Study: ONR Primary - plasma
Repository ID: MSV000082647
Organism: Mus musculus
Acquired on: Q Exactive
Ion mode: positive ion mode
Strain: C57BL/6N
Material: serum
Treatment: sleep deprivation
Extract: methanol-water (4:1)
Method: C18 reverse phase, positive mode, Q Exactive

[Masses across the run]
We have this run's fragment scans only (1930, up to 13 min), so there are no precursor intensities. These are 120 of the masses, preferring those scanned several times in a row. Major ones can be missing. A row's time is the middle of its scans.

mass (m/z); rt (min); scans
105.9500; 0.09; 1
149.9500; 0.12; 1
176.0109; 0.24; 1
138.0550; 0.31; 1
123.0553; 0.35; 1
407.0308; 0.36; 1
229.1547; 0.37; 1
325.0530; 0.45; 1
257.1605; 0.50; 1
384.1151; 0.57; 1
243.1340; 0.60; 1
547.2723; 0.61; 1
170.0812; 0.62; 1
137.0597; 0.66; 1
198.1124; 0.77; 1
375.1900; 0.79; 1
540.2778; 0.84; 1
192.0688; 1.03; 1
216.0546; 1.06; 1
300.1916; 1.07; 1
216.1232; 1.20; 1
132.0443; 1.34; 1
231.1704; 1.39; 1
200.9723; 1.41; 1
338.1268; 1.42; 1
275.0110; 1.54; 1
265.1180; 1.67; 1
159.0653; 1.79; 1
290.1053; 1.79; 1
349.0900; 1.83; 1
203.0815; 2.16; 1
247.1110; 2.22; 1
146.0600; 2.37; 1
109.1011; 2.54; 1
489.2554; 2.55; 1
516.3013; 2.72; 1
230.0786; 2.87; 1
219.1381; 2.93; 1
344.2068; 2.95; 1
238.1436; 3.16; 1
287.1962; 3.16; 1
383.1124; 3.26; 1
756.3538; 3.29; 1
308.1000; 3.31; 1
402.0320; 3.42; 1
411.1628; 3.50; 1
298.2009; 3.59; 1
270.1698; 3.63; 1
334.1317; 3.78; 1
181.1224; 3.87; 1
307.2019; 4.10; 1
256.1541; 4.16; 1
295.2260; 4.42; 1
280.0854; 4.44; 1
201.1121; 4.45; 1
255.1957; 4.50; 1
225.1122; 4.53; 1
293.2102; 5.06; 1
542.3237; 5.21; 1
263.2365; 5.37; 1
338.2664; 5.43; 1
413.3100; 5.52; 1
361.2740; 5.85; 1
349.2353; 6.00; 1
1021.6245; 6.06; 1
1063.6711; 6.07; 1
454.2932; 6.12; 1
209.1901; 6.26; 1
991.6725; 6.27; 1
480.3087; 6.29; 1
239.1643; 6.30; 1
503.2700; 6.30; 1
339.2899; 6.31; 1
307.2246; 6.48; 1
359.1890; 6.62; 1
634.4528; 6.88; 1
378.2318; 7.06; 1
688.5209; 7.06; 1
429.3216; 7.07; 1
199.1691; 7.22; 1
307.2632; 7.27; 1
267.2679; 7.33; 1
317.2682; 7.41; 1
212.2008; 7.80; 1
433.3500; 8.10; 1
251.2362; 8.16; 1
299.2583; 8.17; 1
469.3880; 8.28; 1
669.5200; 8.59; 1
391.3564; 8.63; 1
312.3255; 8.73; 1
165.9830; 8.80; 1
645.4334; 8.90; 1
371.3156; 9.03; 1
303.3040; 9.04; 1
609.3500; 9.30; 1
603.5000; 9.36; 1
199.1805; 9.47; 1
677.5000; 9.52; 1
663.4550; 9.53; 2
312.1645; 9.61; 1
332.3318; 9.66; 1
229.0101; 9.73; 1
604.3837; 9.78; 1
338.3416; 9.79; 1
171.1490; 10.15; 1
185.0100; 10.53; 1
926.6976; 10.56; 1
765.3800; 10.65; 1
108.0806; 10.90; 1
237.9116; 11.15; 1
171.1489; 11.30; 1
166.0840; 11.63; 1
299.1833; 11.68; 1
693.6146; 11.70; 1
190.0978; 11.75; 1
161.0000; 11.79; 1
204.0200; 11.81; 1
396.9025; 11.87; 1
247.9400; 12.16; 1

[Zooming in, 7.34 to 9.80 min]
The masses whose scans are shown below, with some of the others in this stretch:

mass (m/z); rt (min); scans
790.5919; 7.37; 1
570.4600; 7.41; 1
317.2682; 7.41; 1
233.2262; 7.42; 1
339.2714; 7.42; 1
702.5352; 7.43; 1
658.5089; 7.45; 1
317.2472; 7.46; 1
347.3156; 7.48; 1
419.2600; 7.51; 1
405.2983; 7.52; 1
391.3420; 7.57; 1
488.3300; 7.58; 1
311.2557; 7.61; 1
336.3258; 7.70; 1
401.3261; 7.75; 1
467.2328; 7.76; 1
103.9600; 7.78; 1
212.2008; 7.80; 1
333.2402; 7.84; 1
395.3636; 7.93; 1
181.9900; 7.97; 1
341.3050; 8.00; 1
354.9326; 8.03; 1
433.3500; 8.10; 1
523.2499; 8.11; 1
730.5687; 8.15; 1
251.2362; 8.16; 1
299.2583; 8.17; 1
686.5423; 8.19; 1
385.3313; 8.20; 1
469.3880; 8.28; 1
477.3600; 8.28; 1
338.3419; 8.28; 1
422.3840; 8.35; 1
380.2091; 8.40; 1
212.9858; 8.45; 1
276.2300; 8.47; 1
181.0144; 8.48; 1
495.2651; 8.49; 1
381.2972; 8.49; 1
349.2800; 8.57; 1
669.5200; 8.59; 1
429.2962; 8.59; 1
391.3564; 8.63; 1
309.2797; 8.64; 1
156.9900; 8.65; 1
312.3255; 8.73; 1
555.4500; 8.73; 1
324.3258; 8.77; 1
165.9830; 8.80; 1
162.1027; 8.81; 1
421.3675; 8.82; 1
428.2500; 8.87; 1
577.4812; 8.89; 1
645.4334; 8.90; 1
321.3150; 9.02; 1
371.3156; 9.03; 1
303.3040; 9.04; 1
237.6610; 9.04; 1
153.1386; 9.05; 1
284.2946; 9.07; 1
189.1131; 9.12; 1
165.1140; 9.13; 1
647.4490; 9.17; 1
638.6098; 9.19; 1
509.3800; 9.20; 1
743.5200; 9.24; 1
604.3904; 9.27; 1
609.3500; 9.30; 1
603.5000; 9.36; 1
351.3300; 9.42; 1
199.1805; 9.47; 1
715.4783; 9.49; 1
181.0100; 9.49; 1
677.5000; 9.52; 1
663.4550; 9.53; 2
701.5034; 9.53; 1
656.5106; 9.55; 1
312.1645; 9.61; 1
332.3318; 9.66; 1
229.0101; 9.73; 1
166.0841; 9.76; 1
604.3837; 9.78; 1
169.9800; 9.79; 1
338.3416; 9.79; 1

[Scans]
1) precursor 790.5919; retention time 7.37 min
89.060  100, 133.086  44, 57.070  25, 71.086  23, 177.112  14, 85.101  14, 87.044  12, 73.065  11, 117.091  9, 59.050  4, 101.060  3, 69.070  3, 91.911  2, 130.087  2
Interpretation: C39H84NO14+; most likely C39H80O14 as [M+NH4]+. No structure assigned. Estimated probability 0.88.
Annotated peaks: 57.070 C4H9+; 59.050 C3H7O+; 71.086 C5H11+; 73.065 C4H9O+; 85.101 C6H13+; 87.044 C4H7O2+; 89.060 C4H9O2+; 117.091 C6H13O2+; 133.086 C6H13O3+; 177.112 C8H17O4+
Chance of each structure for C39H80O14 [M+NH4]+: CCCCCCCCCCCCCOCCOCCOCCOCCOCCOCCOCCOCCOCCOCCOCCOCCOCCO 0.26; CC(C)CCCCCCCCCCOCCOCCOCCOCCOCCOCCOCCOCCOCCOCCOCCOCCOCCO 0.05; something else 0.69

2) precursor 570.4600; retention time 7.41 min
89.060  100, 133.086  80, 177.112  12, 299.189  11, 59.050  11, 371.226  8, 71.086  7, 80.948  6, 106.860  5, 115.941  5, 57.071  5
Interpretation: C29H64NO9+; most likely C29H60O9 as [M+NH4]+. No structure assigned. Estimated probability 0.93.
Annotated peaks: 57.071 C4H9+; 59.050 C3H7O+; 71.086 C5H11+; 89.060 C4H9O2+; 133.086 C6H13O3+; 177.112 C8H17O4+
Chance of each structure for C29H60O9 [M+NH4]+: CCCCCCCCCCCC(C)OCCOCCOCCOCCOCCOCCOCCOCCO 0.26; CCCCCCCCCCCCCOCCOCCOCCOCCOCCOCCOCCOCCO 0.14; CCCCCCCCCCC(CC)OCCOCCOCCOCCOCCOCCOCCOCCO (in silico) 0.04; CCCCCCC(CCCCCC)OCCOCCOCCOCCOCCOCCOCCOCCO (in silico) 0.03; something else 0.53

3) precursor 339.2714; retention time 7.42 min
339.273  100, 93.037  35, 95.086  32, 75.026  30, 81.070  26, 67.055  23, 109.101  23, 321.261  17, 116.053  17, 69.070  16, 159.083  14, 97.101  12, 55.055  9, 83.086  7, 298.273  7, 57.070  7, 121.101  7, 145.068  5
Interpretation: Formula only (level 4): ion C21H39OS+; adduct uncertain.
Annotated peaks: 55.055 C4H7+; 57.070 C4H9+; 67.055 C5H7+; 69.070 C5H9+; 75.026 C3H7S+; 81.070 C6H9+; 83.086 C6H11+; 93.037 C3H9OS+; 95.086 C7H11+; 97.101 C7H13+; 109.101 C8H13+; 121.101 C9H13+; 145.068 C7H13OS+; 159.083 C8H15OS+; 321.261 C21H37S+; 339.273 precursor

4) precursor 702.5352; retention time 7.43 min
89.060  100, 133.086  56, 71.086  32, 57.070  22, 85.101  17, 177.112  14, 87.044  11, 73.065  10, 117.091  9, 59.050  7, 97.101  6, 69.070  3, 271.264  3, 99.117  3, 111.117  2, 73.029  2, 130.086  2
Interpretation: C35H76NO12+; most likely C35H72O12 as [M+NH4]+. No structure assigned. Estimated probability 0.95. Class: Organooxygen compounds.
Annotated peaks: 57.070 C4H9+; 59.050 C3H7O+; 71.086 C5H11+; 73.065 C4H9O+; 85.101 C6H13+; 87.044 C4H7O2+; 89.060 C4H9O2+; 97.101 C7H13+; 117.091 C6H13O2+; 133.086 C6H13O3+; 177.112 C8H17O4+

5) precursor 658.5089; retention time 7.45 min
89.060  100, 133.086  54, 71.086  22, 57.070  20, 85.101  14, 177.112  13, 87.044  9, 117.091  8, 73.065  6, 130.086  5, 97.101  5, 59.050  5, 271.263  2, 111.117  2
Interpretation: [M+NH4]+ of C33H68O11; a weak lead is C13-Alcohol-10-ethoxylate, CCCCCCCCCCCCCOCCOCCOCCOCCOCCOCCOCCOCCOCCOCCO or something close to it. Estimated probability 0.52. Class: Organooxygen compounds.
Annotated peaks: 57.070 C4H9+; 59.050 C3H7O+; 71.086 C5H11+; 73.065 C4H9O+; 85.101 C6H13+; 87.044 C4H7O2+; 89.060 C4H9O2+; 97.101 C7H13+; 117.091 C6H13O2+; 133.086 C6H13O3+; 177.112 C8H17O4+
Chance of each structure for C33H68O11 [M+NH4]+: C13-Alcohol-10-ethoxylate, CCCCCCCCCCCCCOCCOCCOCCOCCOCCOCCOCCOCCOCCOCCO 0.38; CC(C)CCCCCCCCCCOCCOCCOCCOCCOCCOCCOCCOCCOCCOCCO 0.04; something else 0.58

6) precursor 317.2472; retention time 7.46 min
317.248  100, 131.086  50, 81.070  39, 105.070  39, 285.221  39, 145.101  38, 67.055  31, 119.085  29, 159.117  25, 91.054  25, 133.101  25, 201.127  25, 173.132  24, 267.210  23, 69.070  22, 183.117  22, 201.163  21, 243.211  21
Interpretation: Composition C21H33O2+; not identified further. Estimated probability 1.00.
Annotated peaks: 67.055 C5H7+; 69.070 C5H9+; 81.070 C6H9+; 91.054 C7H7+; 105.070 C8H9+; 119.085 C9H11+; 131.086 C10H11+; 133.101 C10H13+; 145.101 C11H13+; 159.117 C12H15+; 173.132 C13H17+; 201.127 C14H17O+; 201.163 C15H21+; 243.211 C18H27+; 267.210 C20H27+; 285.221 C20H29O+; 317.248 precursor

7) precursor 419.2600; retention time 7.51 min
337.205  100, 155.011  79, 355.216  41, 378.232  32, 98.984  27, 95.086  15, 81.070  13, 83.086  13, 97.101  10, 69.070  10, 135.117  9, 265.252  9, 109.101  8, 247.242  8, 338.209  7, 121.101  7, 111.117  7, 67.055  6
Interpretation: By mass alone: 135.117 C10H15+, 121.101 C9H13+, 111.117 C8H15+, 109.101 C8H13+, 97.101 C7H13+, 95.086 C7H11+, 83.086 C6H11+, 81.070 C6H9+, 69.070 C5H9+, 67.055 C5H7+. No formula scored well. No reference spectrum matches.

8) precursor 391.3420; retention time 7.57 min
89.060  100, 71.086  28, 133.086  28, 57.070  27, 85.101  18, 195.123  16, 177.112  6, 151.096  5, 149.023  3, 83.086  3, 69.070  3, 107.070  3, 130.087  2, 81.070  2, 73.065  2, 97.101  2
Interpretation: Composition C22H47O5+; not identified further. Estimated probability 1.00. Class: Organooxygen compounds.
Annotated peaks: 57.070 C4H9+; 71.086 C5H11+; 85.101 C6H13+; 151.096 C6H15O4+; 195.123 C8H19O5+

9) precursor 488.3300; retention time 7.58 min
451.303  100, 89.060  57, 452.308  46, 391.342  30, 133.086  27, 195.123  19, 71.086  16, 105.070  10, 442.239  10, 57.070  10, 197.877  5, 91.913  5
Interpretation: By mass alone: 105.070 C8H9+, 89.060 C4H9O2+, 71.086 C5H11+, 57.070 C4H9+. Possible markers: 89.060 (polyethylene glycol unit). No formula scored well. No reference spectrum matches.

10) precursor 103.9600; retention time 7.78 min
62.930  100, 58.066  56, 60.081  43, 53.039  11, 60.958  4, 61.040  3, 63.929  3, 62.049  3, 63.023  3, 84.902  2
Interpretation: No formula scored well. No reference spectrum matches.

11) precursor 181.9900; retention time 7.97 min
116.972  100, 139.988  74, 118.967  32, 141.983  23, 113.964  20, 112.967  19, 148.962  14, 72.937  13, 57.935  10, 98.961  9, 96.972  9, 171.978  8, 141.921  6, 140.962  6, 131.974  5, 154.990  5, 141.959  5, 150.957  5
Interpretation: Likely inorganic or metal-containing ion. Estimated probability 0.80.

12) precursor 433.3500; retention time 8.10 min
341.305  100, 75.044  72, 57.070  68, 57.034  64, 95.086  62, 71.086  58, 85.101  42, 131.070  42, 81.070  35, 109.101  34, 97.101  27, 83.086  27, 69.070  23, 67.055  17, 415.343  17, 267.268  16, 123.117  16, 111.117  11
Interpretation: [M+H]+ of C24H48O6; a weak lead is 3-(2,3-Dihydroxypropoxy)-2-hydroxypropyl stearate, CCCCCCCCCCCCCCCCCC(=O)OCC(O)COCC(O)CO or something close to it. Estimated probability 0.59. Class: Glycerolipids.
Annotated peaks: 57.034 C3H5O+; 57.070 C4H9+; 67.055 C5H7+; 69.070 C5H9+; 71.086 C5H11+; 75.044 C3H7O2+; 81.070 C6H9+; 83.086 C6H11+; 85.101 C6H13+; 95.086 C7H11+; 97.101 C7H13+; 109.101 C8H13+; 111.117 C8H15+; 123.117 C9H15+; 131.070 C6H11O3+; 267.268 C18H35O+; 341.305 C21H41O3+; 415.343 C24H47O5+

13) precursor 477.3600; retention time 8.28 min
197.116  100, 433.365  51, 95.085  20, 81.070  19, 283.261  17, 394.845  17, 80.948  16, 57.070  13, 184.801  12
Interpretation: By mass alone: 95.085 C7H11+, 81.070 C6H9+, 57.070 C4H9+. No formula scored well. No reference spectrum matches.

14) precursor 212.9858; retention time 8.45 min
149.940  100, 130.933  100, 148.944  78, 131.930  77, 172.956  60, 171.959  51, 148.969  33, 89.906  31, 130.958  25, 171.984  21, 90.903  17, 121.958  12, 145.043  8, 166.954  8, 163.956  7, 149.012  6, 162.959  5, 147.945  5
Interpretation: Likely inorganic or metal-containing ion. Estimated probability 0.80.

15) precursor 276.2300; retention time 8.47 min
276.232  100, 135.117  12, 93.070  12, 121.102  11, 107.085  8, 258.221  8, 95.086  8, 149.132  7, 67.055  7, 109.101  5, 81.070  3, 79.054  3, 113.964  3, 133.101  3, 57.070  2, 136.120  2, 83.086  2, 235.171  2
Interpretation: By mass alone: 149.132 C11H17+, 135.117 C10H15+, 109.101 C8H13+, 95.086 C7H11+, 83.086 C6H11+, 81.070 C6H9+, 67.055 C5H7+, 57.070 C4H9+. Ranked ion formulas (unconfirmed): C16H31NNaO+ 0.11. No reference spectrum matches.

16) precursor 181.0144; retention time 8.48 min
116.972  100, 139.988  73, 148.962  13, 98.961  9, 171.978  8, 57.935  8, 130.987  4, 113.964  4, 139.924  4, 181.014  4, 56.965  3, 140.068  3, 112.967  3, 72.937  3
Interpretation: Likely inorganic or metal-containing ion. Estimated probability 0.80.

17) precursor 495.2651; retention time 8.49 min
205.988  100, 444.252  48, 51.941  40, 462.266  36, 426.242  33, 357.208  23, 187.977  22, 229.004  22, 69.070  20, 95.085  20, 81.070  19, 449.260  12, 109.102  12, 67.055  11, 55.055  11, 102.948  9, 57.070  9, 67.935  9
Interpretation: Neutral losses: CH2O2 to 449.260. By mass alone: 109.102 C8H13+, 95.085 C7H11+, 81.070 C6H9+, 69.070 C5H9+, 67.055 C5H7+, 57.070 C4H9+, 55.055 C4H7+. No formula scored well. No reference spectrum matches.

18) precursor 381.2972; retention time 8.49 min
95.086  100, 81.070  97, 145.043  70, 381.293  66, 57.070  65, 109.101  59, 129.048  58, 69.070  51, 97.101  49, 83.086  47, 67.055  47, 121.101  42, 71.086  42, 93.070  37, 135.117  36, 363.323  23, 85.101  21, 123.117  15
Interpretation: Tentatively the lipid MG 18:0 (C21H42O4, [M+Na]+). This scan alone may not settle the call. Estimated probability 0.51.
Annotated peaks: 57.070 C4H9+; 67.055 C5H7+; 69.070 C5H9+; 71.086 C5H11+; 81.070 C6H9+; 83.086 C6H11+; 85.101 C6H13+; 93.070 C7H9+; 95.086 C7H11+; 97.101 C7H13+; 109.101 C8H13+; 121.101 C9H13+; 123.117 C9H15+; 135.117 C10H15+

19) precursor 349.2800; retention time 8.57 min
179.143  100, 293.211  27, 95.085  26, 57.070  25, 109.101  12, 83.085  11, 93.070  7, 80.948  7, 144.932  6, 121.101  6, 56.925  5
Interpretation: By mass alone: 121.101 C9H13+, 109.101 C8H13+, 95.085 C7H11+, 93.070 C7H9+, 83.085 C6H11+, 57.070 C4H9+. Ranked ion formulas (unconfirmed): C16H37N4O4+ 0.11. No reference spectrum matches.

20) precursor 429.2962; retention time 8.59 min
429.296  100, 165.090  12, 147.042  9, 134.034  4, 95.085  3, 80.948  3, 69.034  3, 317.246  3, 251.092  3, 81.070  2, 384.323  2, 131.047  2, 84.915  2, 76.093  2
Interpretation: By mass alone: 95.085 C7H11+, 81.070 C6H9+, 69.034 C4H5O+. Ranked ion formulas (unconfirmed): C25H42NaO4+ 0.19. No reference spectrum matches.

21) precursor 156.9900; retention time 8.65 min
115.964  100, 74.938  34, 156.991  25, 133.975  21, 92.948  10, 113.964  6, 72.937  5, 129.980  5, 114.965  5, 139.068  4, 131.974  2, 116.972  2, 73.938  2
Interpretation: Likely inorganic or metal-containing ion. Estimated probability 0.80.

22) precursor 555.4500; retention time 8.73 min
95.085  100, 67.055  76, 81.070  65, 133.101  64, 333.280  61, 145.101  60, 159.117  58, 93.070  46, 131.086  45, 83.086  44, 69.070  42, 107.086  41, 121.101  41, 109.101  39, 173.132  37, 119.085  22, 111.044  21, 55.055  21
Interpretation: By mass alone: 173.132 C13H17+, 159.117 C12H15+, 145.101 C11H13+, 133.101 C10H13+, 131.086 C10H11+, 121.101 C9H13+, 119.085 C9H11+, 109.101 C8H13+, 107.086 C8H11+, 95.085 C7H11+, 93.070 C7H9+, 83.086 C6H11+, 81.070 C6H9+, 69.070 C5H9+, 67.055 C5H7+, 55.055 C4H7+. Ranked ion formulas (unconfirmed): C35H59N2O3+ 0.14. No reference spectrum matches. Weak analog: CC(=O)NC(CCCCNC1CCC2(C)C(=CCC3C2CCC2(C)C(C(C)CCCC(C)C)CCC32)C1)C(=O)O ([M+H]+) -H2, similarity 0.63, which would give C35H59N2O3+.

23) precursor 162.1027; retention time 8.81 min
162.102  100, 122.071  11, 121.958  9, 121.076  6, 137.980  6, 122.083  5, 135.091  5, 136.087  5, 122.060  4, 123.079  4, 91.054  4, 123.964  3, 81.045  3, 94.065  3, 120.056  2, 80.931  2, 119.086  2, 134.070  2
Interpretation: Tentative composition C9H12N3+. Estimated probability 0.67.
Annotated peaks: 81.045 C4H5N2+; 91.054 C7H7+; 94.065 C6H8N+; 120.056 C6H6N3+; 121.076 C7H9N2+; 122.071 C6H8N3+; 122.083 C7H10N2+•; 123.079 C6H9N3+•; 134.070 C7H8N3+; 135.091 C8H11N2+; 136.087 C7H10N3+; 162.102 precursor

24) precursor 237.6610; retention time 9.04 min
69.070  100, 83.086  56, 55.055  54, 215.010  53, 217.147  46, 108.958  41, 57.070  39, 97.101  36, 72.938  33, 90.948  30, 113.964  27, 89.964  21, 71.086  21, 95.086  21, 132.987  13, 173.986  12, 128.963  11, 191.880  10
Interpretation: No formula scored well. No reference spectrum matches.

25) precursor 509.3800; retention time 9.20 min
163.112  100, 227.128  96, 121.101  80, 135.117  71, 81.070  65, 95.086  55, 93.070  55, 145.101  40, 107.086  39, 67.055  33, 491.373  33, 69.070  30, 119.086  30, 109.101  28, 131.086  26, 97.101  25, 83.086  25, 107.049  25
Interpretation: C30H53O6+; most likely C30H52O6 as [M+H]+. No structure assigned. Estimated probability 0.80.
Annotated peaks: 67.055 C5H7+; 69.070 C5H9+; 81.070 C6H9+; 83.086 C6H11+; 93.070 C7H9+; 95.086 C7H11+; 97.101 C7H13+; 107.049 C7H7O+; 107.086 C8H11+; 109.101 C8H13+; 119.086 C9H11+; 121.101 C9H13+; 131.086 C10H11+; 135.117 C10H15+; 145.101 C11H13+; 163.112 C11H15O+; 227.128 C12H19O4+; 491.373 C30H51O5+

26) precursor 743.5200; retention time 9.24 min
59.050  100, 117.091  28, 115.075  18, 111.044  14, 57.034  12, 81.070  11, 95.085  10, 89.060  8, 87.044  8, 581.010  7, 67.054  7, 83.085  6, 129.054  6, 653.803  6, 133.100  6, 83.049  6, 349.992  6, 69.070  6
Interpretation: By mass alone: 115.075 C6H11O2+, 95.085 C7H11+, 89.060 C4H9O2+, 87.044 C4H7O2+, 83.085 C6H11+, 83.049 C5H7O+, 81.070 C6H9+, 69.070 C5H9+, 67.054 C5H7+, 59.050 C3H7O+, 57.034 C3H5O+. Ranked ion formulas (unconfirmed): C43H71N2O8+ 0.31. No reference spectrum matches.

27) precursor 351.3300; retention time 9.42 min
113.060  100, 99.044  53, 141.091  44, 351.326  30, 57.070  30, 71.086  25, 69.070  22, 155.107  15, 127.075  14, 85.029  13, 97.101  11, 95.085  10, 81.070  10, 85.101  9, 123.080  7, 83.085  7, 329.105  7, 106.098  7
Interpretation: By mass alone: 141.091 C8H13O2+, 127.075 C7H11O2+, 123.080 C8H11O+, 113.060 C6H9O2+, 99.044 C5H7O2+, 97.101 C7H13+, 95.085 C7H11+, 85.101 C6H13+, 85.029 C4H5O2+, 83.085 C6H11+, 81.070 C6H9+, 71.086 C5H11+, 69.070 C5H9+, 57.070 C4H9+. No formula scored well. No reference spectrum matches.

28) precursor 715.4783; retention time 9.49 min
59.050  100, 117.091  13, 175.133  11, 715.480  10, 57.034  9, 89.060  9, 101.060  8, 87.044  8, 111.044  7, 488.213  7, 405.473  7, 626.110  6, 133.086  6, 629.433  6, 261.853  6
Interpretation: Ranked ion formulas (unconfirmed): C42H67O9+ 0.70. Top candidate: [M+H]+ of C42H66O9. If C42H67O9+: fragments: 175.133 C9H19O3+, 117.091 C6H13O2+, 111.044 C6H7O2+, 101.060 C5H9O2+, 87.044 C4H7O2+, 59.050 C3H7O+, 57.034 C3H5O+. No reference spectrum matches.

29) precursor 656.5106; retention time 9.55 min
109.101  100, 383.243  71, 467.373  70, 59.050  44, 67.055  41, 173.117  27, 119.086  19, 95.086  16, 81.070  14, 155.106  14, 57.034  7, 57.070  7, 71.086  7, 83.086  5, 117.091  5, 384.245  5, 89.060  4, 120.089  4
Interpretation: Tentative composition C37H70NO8+.
Annotated peaks: 57.034 C3H5O+; 57.070 C4H9+; 59.050 C3H7O+; 67.055 C5H7+; 71.086 C5H11+; 81.070 C6H9+; 83.086 C6H11+; 95.086 C7H11+; 109.101 C8H13+; 117.091 C6H13O2+; 119.086 C9H11+; 155.106 C9H15O2+; 173.117 C9H17O3+; 383.243 C21H35O6+; 467.373 C28H51O5+

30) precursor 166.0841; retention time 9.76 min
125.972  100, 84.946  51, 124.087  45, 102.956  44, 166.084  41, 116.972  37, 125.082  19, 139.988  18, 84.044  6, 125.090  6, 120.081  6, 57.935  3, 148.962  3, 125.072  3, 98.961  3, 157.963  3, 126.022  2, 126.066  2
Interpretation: By mass alone: 125.082 C5H9N4+, 124.087 C6H10N3+, 84.044 C4H6NO+. No formula scored well. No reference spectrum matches.

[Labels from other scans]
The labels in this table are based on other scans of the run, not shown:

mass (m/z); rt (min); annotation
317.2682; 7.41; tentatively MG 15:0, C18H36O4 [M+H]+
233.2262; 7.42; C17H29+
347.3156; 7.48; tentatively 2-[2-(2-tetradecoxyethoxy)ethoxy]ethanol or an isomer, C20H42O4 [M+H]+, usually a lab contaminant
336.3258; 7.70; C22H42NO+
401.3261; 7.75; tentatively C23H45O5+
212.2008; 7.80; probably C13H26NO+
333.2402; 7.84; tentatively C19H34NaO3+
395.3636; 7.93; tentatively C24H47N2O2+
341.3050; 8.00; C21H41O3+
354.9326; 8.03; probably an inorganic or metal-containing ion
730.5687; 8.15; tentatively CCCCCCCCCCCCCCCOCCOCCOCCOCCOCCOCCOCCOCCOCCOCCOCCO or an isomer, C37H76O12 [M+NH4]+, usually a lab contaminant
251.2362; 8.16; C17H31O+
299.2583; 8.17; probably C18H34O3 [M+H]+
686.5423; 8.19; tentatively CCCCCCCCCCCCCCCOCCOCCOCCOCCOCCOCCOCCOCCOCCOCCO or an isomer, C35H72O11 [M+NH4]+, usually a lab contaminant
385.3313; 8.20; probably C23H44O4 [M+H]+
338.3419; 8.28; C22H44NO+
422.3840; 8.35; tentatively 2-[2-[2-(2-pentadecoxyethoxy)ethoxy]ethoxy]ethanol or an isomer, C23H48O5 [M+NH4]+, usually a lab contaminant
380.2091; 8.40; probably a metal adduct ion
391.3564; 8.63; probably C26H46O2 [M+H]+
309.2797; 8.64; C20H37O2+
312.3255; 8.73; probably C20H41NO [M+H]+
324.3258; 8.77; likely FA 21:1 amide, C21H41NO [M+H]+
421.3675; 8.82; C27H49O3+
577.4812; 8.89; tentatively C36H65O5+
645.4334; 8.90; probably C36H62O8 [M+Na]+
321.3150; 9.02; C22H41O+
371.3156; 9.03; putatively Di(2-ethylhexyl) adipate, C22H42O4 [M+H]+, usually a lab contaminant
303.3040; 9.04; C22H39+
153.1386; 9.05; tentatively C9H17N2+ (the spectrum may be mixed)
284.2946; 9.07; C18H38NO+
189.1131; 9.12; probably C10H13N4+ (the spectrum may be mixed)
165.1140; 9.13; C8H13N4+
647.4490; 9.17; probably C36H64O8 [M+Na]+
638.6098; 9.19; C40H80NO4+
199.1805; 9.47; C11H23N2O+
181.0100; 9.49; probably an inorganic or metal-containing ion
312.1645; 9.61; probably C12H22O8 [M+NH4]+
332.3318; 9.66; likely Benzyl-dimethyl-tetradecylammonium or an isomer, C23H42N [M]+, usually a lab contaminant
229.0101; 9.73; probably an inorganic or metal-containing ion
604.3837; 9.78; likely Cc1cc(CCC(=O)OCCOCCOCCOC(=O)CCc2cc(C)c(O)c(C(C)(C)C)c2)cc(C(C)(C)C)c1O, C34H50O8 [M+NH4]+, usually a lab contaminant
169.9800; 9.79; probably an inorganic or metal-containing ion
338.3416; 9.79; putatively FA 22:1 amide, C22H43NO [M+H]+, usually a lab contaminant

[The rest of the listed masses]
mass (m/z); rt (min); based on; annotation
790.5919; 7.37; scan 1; probably C39H80O14 [M+NH4]+
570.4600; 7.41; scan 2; probably C29H60O9 [M+NH4]+
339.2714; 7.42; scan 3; C21H39OS+
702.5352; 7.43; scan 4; probably C35H72O12 [M+NH4]+
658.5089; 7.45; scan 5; tentatively C13-Alcohol-10-ethoxylate or an isomer, C33H68O11 [M+NH4]+, usually a lab contaminant
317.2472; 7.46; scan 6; C21H33O2+
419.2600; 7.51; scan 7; unknown
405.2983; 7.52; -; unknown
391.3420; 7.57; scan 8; C22H47O5+
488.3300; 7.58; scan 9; unknown
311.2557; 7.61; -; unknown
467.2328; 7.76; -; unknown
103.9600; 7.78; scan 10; unknown
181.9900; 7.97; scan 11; probably an inorganic or metal-containing ion
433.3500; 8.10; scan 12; tentatively 3-(2,3-Dihydroxypropoxy)-2-hydroxypropyl stearate or an isomer, C24H48O6 [M+H]+, usually a lab contaminant
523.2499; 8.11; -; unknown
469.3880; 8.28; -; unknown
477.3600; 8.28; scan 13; unknown
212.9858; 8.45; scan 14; probably an inorganic or metal-containing ion
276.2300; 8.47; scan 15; unknown
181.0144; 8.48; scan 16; probably an inorganic or metal-containing ion
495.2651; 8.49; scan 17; unknown
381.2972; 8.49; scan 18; tentatively MG 18:0, C21H42O4 [M+Na]+
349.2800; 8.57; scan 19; unknown
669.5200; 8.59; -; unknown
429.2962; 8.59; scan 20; unknown
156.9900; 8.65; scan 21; probably an inorganic or metal-containing ion
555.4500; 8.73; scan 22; unknown
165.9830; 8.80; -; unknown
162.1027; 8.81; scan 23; tentatively C9H12N3+
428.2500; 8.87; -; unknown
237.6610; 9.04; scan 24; unknown
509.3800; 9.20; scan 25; probably C30H52O6 [M+H]+
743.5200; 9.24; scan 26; unknown
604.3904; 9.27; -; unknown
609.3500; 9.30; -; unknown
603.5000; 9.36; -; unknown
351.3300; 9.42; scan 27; unknown
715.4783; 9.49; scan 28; unknown
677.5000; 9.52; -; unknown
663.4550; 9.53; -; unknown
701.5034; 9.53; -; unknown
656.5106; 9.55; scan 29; tentatively C37H70NO8+
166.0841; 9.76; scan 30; unknown